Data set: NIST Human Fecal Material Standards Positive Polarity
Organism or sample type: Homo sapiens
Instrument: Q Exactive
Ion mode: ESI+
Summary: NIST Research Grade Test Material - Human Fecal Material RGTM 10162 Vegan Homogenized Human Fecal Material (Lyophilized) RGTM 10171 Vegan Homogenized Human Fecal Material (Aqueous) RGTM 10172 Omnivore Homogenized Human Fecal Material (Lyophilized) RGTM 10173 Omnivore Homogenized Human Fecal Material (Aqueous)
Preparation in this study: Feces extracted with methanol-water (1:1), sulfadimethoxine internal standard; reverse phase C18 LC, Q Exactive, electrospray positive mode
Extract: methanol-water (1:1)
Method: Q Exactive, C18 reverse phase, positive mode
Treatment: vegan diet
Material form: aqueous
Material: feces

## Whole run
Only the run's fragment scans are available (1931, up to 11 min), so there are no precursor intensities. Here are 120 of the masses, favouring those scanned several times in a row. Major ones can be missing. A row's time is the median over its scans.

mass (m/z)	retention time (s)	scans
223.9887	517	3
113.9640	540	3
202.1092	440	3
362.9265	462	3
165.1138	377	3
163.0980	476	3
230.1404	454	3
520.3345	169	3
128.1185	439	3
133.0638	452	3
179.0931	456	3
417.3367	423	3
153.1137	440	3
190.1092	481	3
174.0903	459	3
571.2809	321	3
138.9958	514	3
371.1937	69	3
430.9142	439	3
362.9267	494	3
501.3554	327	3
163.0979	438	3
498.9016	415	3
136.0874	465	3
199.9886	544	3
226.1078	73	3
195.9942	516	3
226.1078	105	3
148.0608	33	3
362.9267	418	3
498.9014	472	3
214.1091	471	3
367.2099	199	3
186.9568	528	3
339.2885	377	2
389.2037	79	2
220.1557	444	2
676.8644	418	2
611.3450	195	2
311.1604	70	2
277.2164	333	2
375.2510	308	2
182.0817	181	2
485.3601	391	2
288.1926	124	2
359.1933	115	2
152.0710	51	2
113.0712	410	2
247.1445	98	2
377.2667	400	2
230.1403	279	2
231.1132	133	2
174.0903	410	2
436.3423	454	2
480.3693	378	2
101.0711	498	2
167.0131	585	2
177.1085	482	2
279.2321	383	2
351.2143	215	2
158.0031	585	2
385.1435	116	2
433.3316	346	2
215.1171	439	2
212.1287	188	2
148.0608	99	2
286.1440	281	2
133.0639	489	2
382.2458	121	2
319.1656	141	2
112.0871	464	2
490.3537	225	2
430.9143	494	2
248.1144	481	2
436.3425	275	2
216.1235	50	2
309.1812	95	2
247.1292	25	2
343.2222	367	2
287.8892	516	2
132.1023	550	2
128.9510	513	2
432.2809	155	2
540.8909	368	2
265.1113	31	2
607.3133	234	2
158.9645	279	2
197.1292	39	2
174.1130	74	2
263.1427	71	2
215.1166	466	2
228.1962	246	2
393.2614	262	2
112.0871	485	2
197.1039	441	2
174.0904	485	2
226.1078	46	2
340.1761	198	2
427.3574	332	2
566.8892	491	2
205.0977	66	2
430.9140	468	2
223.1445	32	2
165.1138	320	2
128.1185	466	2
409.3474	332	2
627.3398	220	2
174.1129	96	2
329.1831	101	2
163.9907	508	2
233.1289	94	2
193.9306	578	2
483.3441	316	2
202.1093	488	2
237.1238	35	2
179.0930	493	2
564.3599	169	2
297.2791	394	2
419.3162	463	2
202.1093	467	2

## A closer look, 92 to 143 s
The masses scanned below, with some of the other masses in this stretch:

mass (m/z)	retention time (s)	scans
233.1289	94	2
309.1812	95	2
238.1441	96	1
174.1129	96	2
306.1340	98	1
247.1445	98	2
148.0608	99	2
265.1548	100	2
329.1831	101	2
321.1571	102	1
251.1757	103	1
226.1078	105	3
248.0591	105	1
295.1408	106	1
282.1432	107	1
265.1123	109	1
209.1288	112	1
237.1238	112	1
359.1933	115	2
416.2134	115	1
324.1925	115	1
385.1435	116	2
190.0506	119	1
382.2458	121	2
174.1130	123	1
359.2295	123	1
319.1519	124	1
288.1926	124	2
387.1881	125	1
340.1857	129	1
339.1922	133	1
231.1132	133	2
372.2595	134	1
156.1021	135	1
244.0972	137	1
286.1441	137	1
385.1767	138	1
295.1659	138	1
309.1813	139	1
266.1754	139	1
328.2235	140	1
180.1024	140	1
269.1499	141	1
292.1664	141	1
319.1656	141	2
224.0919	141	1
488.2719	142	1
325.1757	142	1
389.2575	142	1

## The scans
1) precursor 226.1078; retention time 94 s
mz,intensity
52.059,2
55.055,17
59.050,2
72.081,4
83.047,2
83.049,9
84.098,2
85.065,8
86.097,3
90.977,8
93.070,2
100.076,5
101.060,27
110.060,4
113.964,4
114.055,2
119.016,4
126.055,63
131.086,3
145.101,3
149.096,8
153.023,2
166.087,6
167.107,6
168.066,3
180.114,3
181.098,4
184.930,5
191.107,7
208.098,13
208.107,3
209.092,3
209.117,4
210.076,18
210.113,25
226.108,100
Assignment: Likely formula C11H15NO4 ([M+H]+, ion C11H16NO4+). Confidence 0.73.
Peak assignments: 55.055: C4H7+; 72.081: C4H10N+; 83.049: C5H7O+; 85.065: C5H9O+; 86.097: C5H12N+; 100.076: C5H10NO+; 101.060: C5H9O2+; 110.060: C6H8NO+; 126.055: C6H8NO2+; 131.086: C10H11+ (loss of CH5NO4); 149.096: C10H13O+ (loss of CH3NO3); 166.087: C9H12NO2+ (loss of C2H4O2); 167.107: C10H15O2+ (loss of CHNO2); 168.066: C8H10NO3+ (loss of C3H6O); 208.098: C11H14NO3+ (loss of H2O); 210.076: C10H12NO4+ (loss of CH4); 226.108: C11H16NO4+ precursor

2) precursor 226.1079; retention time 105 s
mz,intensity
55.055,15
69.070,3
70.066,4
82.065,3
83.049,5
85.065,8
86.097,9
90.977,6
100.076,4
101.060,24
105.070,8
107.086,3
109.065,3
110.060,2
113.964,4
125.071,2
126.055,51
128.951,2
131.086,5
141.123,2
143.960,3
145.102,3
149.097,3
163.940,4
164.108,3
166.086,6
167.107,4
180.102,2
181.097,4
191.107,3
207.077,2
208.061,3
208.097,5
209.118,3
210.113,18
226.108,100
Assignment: Composition C11H16NO4+; not identified further. Confidence 1.00.
Peak assignments: 55.055: C4H7+; 69.070: C5H9+; 70.066: C4H8N+; 82.065: C5H8N+; 83.049: C5H7O+; 85.065: C5H9O+; 86.097: C5H12N+; 100.076: C5H10NO+; 101.060: C5H9O2+; 105.070: C8H9+; 107.086: C8H11+; 109.065: C7H9O+; 110.060: C6H8NO+; 126.055: C6H8NO2+; 131.086: C10H11+ (loss of CH5NO4); 149.097: C10H13O+ (loss of CH3NO3); 164.108: C10H14NO+ (loss of CH2O3); 166.086: C9H12NO2+ (loss of C2H4O2); 167.107: C10H15O2+ (loss of CHNO2); 180.102: C10H14NO2+ (loss of CH2O2); 208.097: C11H14NO3+ (loss of H2O); 226.108: C11H16NO4+ precursor

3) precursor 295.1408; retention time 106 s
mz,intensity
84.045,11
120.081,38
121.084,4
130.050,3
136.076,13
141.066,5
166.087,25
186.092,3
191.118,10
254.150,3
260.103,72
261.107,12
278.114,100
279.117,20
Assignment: Likely formula C13H15N3O4 ([M+NH4]+, ion C13H19N4O4+). Confidence 0.78.
Peak assignments: 84.045: C4H6NO+; 120.081: C8H10N+; 136.076: C8H10NO+; 141.066: C6H9N2O2+; 166.087: C9H12NO2+; 191.118: C11H15N2O+; 260.103: C13H14N3O3+ (loss of H2O + NH3); 278.114: C13H16N3O4+ (loss of NH3)

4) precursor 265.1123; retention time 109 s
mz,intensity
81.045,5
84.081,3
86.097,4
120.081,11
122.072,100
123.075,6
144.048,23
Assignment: Composition C12H17N4OS+; not identified further. Confidence 1.00. Class: Diazines.
Peak assignments: 81.045: C4H5N2+; 86.097: C5H12N+; 120.081: C8H10N+; 122.072: C6H8N3+; 144.048: C6H10NOS+

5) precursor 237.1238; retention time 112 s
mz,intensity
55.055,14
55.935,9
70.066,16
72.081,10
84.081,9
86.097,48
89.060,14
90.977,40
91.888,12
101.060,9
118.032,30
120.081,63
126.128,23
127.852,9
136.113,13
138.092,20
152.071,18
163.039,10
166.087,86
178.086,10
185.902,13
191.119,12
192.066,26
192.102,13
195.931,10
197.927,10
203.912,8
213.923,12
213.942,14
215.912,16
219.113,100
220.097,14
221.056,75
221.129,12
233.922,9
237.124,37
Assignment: Likely formula C12H16N2O3 ([M+H]+, ion C12H17N2O3+). Confidence 0.94.
Peak assignments: 55.055: C4H7+; 70.066: C4H8N+; 72.081: C4H10N+; 84.081: C5H10N+; 86.097: C5H12N+; 101.060: C5H9O2+; 120.081: C8H10N+; 136.113: C9H14N+; 138.092: C8H12NO+ (loss of C4H5NO2); 152.071: C8H10NO2+ (loss of C4H7NO); 163.039: C9H7O3+ (loss of C3H10N2); 166.087: C9H12NO2+ (loss of C3H5NO); 178.086: C10H12NO2+ (loss of C2H5NO); 191.119: C11H15N2O+ (loss of CH2O2); 192.066: C10H10NO3+ (loss of C2H7N); 192.102: C11H14NO2+ (loss of CH3NO); 219.113: C12H15N2O2+ (loss of H2O); 220.097: C12H14NO3+ (loss of NH3); 237.124: C12H17N2O3+ precursor

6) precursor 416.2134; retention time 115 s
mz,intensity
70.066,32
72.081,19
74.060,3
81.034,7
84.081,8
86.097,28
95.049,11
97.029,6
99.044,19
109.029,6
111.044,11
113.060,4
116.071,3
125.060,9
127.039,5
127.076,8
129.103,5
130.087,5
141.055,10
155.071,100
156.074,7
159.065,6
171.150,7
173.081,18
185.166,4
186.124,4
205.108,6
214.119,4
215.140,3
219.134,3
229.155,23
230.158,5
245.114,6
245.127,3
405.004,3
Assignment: Composition C16H34NO11+; not identified further. Confidence 0.97.
Peak assignments: 81.034: C5H5O+; 95.049: C6H7O+; 97.029: C5H5O2+; 99.044: C5H7O2+; 109.029: C6H5O2+; 111.044: C6H7O2+; 125.060: C7H9O2+; 127.039: C6H7O3+; 127.076: C7H11O2+; 141.055: C7H9O3+; 155.071: C8H11O3+; 159.065: C7H11O4+; 173.081: C8H13O4+; 205.108: C9H17O5+

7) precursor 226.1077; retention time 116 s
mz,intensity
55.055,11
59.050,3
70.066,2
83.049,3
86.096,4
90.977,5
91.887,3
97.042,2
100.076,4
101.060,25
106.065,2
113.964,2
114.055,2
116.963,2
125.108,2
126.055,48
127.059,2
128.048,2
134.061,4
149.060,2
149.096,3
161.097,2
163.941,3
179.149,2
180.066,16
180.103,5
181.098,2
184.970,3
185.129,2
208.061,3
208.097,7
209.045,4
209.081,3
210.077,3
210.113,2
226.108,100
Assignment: Composition C11H16NO4+; not identified further. Confidence 1.00.
Peak assignments: 55.055: C4H7+; 59.050: C3H7O+; 70.066: C4H8N+; 83.049: C5H7O+; 86.096: C5H12N+; 100.076: C5H10NO+; 101.060: C5H9O2+; 106.065: C7H8N+; 114.055: C5H8NO2+; 126.055: C6H8NO2+; 134.061: C8H8NO+ (loss of C3H8O3); 149.060: C9H9O2+ (loss of C2H7NO2); 149.096: C10H13O+ (loss of CH3NO3); 180.066: C9H10NO3+ (loss of C2H6O); 180.103: C10H14NO2+ (loss of CH2O2); 208.097: C11H14NO3+ (loss of H2O); 209.081: C11H13O4+ (loss of NH3); 210.077: C10H12NO4+ (loss of CH4); 226.108: C11H16NO4+ precursor

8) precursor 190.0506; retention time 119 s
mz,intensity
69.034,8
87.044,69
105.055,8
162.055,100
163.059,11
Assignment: Composition C10H8NO3+; not identified further. Confidence 0.97.
Peak assignments: 69.034: C4H5O+; 162.055: C9H8NO2+ (loss of CO)
Candidates for C10H7NO3 [M+H]+, with the chance of each: Kynurenic acid, O=C(O)c1cc(=O)c2ccccc2[nH]1 (0.06); 8-hydroxy-2-quinolinecarboxylic acid, O=C(O)c1ccc2cccc(O)c2n1 (0.06); none of these (0.88)

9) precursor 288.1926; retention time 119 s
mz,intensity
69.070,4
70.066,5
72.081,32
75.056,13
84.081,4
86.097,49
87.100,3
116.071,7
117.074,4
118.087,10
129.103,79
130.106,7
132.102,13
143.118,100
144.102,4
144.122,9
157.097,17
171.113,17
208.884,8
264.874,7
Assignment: Likely formula C13H25N3O4 ([M+H]+, ion C13H26N3O4+). Confidence 0.96.
Peak assignments: 70.066: C4H8N+; 72.081: C4H10N+; 75.056: C2H7N2O+; 84.081: C5H10N+; 86.097: C5H12N+; 116.071: C5H10NO2+; 118.087: C5H12NO2+; 129.103: C6H13N2O+; 132.102: C6H14NO2+; 143.118: C7H15N2O+; 144.102: C7H14NO2+; 157.097: C7H13N2O2+; 171.113: C8H15N2O2+
Candidates for C13H25N3O4 [M+H]+, with the chance of each: Gly-Ile-Val, CCC(C)C(NC(=O)CN)C(=O)NC(C(=O)O)C(C)C (0.07); Gly-Val-Ile, CCC(C)C(NC(=O)C(NC(=O)CN)C(C)C)C(=O)O (0.06); none of these (0.87)

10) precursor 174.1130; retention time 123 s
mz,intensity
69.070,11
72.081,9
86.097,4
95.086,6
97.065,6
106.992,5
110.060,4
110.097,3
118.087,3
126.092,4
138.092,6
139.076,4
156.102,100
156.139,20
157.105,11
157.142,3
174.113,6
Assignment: Likely formula C8H15NO3 ([M+H]+, ion C8H16NO3+). Confidence 0.94.
Peak assignments: 69.070: C5H9+; 72.081: C4H10N+; 95.086: C7H11+ (loss of CH5NO3); 97.065: C6H9O+ (loss of C2H7NO2); 110.060: C6H8NO+; 138.092: C8H12NO+ (loss of 2 H2O); 156.102: C8H14NO2+ (loss of H2O); 174.113: C8H16NO3+ precursor

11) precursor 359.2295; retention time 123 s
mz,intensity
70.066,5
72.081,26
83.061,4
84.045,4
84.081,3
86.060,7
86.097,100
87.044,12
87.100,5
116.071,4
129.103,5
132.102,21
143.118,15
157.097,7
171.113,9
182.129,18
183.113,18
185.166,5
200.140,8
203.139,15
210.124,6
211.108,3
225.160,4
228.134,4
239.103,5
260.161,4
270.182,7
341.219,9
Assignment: Likely formula C16H30N4O5 ([M+H]+, ion C16H31N4O5+). Confidence 0.95. Class: Polypeptides.
Peak assignments: 70.066: C4H8N+; 72.081: C4H10N+; 84.045: C4H6NO+; 86.060: C4H8NO+; 86.097: C5H12N+; 87.044: C4H7O2+; 129.103: C6H13N2O+; 132.102: C6H14NO2+; 143.118: C7H15N2O+; 157.097: C7H13N2O2+; 171.113: C8H15N2O2+; 182.129: C9H16N3O+; 183.113: C9H15N2O2+; 185.166: C10H21N2O+; 200.140: C9H18N3O2+; 203.139: C9H19N2O3+; 210.124: C10H16N3O2+; 225.160: C12H21N2O2+; 270.182: C13H24N3O3+ (loss of C3H7NO2); 341.219: C16H29N4O4+ (loss of H2O)

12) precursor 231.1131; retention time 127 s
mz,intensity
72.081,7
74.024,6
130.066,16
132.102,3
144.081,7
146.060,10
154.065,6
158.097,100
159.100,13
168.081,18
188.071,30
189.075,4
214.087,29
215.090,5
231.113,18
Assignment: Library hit: Tetrahydroharman-3-carboxylic acid; C13H14N2O2; [M+H]+; CC1NC(C(=O)O)Cc2c1[nH]c1ccccc21. (Harmala alkaloids).
Peak assignments: 74.024: C2H4NO2+; 130.066: C9H8N+ indolylmethyl (quinolinium); 144.081: C10H10N+ (loss of C3H5NO2); 146.060: C9H8NO+ (loss of C4H7NO); 154.065: C11H8N+ (loss of C2H7NO2); 158.097: C11H12N+ (loss of C2H3NO2); 168.081: C12H10N+ (loss of CH5NO2); 188.071: C11H10NO2+ (loss of C2H5N); 214.087: C13H12NO2+ (loss of NH3); 231.113: C13H15N2O2+ precursor

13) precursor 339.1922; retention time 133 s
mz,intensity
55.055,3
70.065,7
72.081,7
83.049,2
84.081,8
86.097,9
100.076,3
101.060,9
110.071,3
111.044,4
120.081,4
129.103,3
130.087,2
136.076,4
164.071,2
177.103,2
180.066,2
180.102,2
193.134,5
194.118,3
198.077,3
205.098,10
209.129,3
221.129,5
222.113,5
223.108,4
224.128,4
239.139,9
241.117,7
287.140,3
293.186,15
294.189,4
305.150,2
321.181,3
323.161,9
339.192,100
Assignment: Tentative composition C17H27N2O5+. Confidence 0.85.
Peak assignments: 55.055: C4H7+; 70.065: C4H8N+; 72.081: C4H10N+; 83.049: C5H7O+; 84.081: C5H10N+; 86.097: C5H12N+; 100.076: C5H10NO+; 101.060: C5H9O2+; 111.044: C6H7O2+; 120.081: C8H10N+; 129.103: C6H13N2O+; 130.087: C6H12NO2+; 136.076: C8H10NO+; 164.071: C9H10NO2+; 177.103: C10H13N2O+; 180.066: C9H10NO3+; 180.102: C10H14NO2+; 193.134: C11H17N2O+; 194.118: C11H16NO2+; 198.077: C9H12NO4+; 205.098: C11H13N2O2+; 209.129: C11H17N2O2+; 221.129: C12H17N2O2+; 222.113: C12H16NO3+; 223.108: C11H15N2O3+; 224.128: C12H18NO3+; 239.139: C12H19N2O3+; 287.140: C16H19N2O3+; 293.186: C16H25N2O3+ (loss of CH2O2); 305.150: C16H21N2O4+; 321.181: C17H25N2O4+ (loss of H2O); 323.161: C16H23N2O5+ (loss of CH4); 339.192: C17H27N2O5+ precursor

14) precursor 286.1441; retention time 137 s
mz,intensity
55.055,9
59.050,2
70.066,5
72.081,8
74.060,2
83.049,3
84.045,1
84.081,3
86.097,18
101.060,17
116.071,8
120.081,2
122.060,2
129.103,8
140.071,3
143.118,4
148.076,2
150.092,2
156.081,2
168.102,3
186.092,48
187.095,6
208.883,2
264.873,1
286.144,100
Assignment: Composition C17H20NO3+; not identified further. Confidence 1.00.
Peak assignments: 55.055: C4H7+; 70.066: C4H8N+; 72.081: C4H10N+; 83.049: C5H7O+; 84.081: C5H10N+; 86.097: C5H12N+; 101.060: C5H9O2+; 116.071: C5H10NO2+; 120.081: C8H10N+; 140.071: C7H10NO2+; 148.076: C9H10NO+; 168.102: C9H14NO2+; 186.092: C12H12NO+; 286.144: C17H20NO3+ precursor

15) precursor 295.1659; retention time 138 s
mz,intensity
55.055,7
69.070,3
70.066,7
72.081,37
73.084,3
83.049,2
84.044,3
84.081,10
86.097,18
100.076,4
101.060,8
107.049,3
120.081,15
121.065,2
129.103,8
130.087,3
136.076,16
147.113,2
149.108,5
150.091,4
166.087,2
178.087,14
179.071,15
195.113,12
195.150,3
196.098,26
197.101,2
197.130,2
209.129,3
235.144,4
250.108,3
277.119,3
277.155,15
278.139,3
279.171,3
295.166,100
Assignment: Likely formula C15H22N2O4 ([M+H]+, ion C15H23N2O4+). Confidence 0.80.
Peak assignments: 55.055: C4H7+; 69.070: C5H9+; 70.066: C4H8N+; 72.081: C4H10N+; 83.049: C5H7O+; 84.044: C4H6NO+; 84.081: C5H10N+; 86.097: C5H12N+; 100.076: C5H10NO+; 101.060: C5H9O2+; 107.049: C7H7O+; 120.081: C8H10N+; 121.065: C8H9O+; 129.103: C6H13N2O+; 130.087: C6H12NO2+; 136.076: C8H10NO+; 147.113: C6H15N2O2+; 149.108: C9H13N2+; 150.091: C9H12NO+; 166.087: C9H12NO2+; 178.087: C10H12NO2+; 179.071: C10H11O3+; 195.113: C10H15N2O2+; 195.150: C11H19N2O+; 196.098: C10H14NO3+ (loss of C5H9NO); 197.130: C10H17N2O2+ (loss of C5H6O2); 209.129: C11H17N2O2+ (loss of C4H6O2); 235.144: C13H19N2O2+ (loss of C2H4O2); 250.108: C13H16NO4+ (loss of C2H7N); 277.155: C15H21N2O3+ (loss of H2O); 278.139: C15H20NO4+ (loss of NH3); 295.166: C15H23N2O4+ precursor
Candidates for C15H22N2O4 [M+H]+, with the chance of each: COC(=O)C(Cc1ccc(O)cc1)NC(=O)C(N)C(C)C (0.15); COc1ccc(CC(NC(=O)C(N)C(C)C)C(=O)O)cc1 (in silico) (0.03); none of these (0.82)

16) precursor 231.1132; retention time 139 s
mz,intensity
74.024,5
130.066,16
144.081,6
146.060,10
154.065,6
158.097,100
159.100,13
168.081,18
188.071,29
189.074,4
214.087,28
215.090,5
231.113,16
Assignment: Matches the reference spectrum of Tetrahydroharman-3-carboxylic acid. Formula C13H14N2O2, ion [M+H]+, structure CC1NC(C(=O)O)Cc2c1[nH]c1ccccc21. Compound class: Alkaloids and derivatives > Harmala alkaloids.
Peak assignments: 74.024: C2H4NO2+; 130.066: C9H8N+ indolylmethyl (quinolinium); 144.081: C10H10N+ (loss of C3H5NO2); 146.060: C9H8NO+ (loss of C4H7NO); 154.065: C11H8N+ (loss of C2H7NO2); 158.097: C11H12N+ (loss of C2H3NO2); 168.081: C12H10N+ (loss of CH5NO2); 188.071: C11H10NO2+ (loss of C2H5N); 214.087: C13H12NO2+ (loss of NH3); 231.113: C13H15N2O2+ precursor

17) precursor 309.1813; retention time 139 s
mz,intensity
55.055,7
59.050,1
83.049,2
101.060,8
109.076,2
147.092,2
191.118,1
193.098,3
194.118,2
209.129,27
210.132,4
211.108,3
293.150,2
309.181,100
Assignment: Tentative composition C16H25N2O4+. Confidence 0.58.
Peak assignments: 55.055: C4H7+; 59.050: C3H7O+; 83.049: C5H7O+; 101.060: C5H9O2+; 109.076: C6H9N2+; 147.092: C9H11N2+; 191.118: C11H15N2O+; 193.098: C10H13N2O2+; 194.118: C11H16NO2+; 209.129: C11H17N2O2+; 211.108: C10H15N2O3+ (loss of C6H10O); 293.150: C15H21N2O4+ (loss of CH4); 309.181: C16H25N2O4+ precursor

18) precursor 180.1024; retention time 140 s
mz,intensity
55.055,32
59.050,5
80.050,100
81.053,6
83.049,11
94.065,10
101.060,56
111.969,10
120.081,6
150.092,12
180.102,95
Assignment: Composition C10H14NO2+; not identified further. Confidence 1.00.
Peak assignments: 55.055: C4H7+; 59.050: C3H7O+; 80.050: C5H6N+; 83.049: C5H7O+ (loss of C5H7NO); 94.065: C6H8N+ (loss of C4H6O2); 101.060: C5H9O2+ (loss of C5H5N); 120.081: C8H10N+ (loss of C2H4O2); 150.092: C9H12NO+ (loss of CH2O); 180.102: C10H14NO2+ precursor
Candidates for C10H14NO2 [M]+, with the chance of each: carboxybutylpyridinium, O=C(O)CCCC[n+]1ccccc1 (0.29); none of these (0.71)

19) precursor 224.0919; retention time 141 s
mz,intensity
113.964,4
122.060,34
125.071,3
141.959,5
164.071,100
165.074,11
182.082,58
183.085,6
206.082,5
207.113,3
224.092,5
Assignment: Likely formula C11H13NO4 ([M+H]+, ion C11H14NO4+). Confidence 0.98. Class: Phenylpropanoic acids.
Peak assignments: 122.060: C7H8NO+; 164.071: C9H10NO2+ (loss of C2H4O2); 182.082: C9H12NO3+ (loss of C2H2O); 206.082: C11H12NO3+ (loss of H2O); 224.092: C11H14NO4+ precursor
Candidates for C11H13NO4 [M+H]+, with the chance of each: 3-(3-acetamido-4-hydroxyphenyl)propanoic acid, CC(=O)Nc1cc(CCC(=O)O)ccc1O (0.13); none of these (0.87)

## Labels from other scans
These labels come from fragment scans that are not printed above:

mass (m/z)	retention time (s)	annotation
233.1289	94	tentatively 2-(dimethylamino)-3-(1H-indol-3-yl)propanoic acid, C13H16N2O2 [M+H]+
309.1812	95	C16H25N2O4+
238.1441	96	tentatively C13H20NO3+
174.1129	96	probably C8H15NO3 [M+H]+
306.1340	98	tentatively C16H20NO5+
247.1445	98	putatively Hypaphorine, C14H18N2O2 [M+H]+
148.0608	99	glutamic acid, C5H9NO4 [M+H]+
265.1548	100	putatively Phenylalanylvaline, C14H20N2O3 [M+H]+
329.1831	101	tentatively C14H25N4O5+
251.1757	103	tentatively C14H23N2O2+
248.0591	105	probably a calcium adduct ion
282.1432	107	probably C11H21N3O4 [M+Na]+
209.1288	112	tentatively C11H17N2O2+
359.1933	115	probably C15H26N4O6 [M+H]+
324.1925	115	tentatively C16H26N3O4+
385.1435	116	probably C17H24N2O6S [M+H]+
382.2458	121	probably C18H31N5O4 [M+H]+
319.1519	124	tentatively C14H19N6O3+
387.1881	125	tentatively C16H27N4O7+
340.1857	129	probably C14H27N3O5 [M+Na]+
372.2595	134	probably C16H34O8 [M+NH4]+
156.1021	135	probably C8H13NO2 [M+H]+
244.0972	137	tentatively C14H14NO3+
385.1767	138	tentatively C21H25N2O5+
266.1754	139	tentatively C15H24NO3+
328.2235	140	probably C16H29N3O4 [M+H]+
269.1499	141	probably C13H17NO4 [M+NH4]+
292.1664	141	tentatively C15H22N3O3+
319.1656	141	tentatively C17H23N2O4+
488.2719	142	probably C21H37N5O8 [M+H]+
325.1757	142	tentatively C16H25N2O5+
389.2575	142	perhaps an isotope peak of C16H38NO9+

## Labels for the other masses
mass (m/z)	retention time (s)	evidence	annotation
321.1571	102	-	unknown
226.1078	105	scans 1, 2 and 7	probably C11H15NO4 [M+H]+
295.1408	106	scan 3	probably C13H15N3O4 [M+NH4]+
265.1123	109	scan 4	C12H17N4OS+
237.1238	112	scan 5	probably C12H16N2O3 [M+H]+
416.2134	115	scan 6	C16H34NO11+
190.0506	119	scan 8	C10H8NO3+
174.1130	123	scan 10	probably C8H15NO3 [M+H]+
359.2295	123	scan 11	probably C16H30N4O5 [M+H]+
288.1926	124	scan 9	probably C13H25N3O4 [M+H]+
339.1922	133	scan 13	tentatively C17H27N2O5+
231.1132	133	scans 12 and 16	putatively Tetrahydroharman-3-carboxylic acid, C13H14N2O2 [M+H]+
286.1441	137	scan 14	C17H20NO3+
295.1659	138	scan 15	probably C15H22N2O4 [M+H]+
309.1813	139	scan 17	tentatively C16H25N2O4+
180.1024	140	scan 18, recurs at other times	C10H14NO2+ (perhaps background, or a peak's tail)
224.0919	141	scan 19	probably C11H13NO4 [M+H]+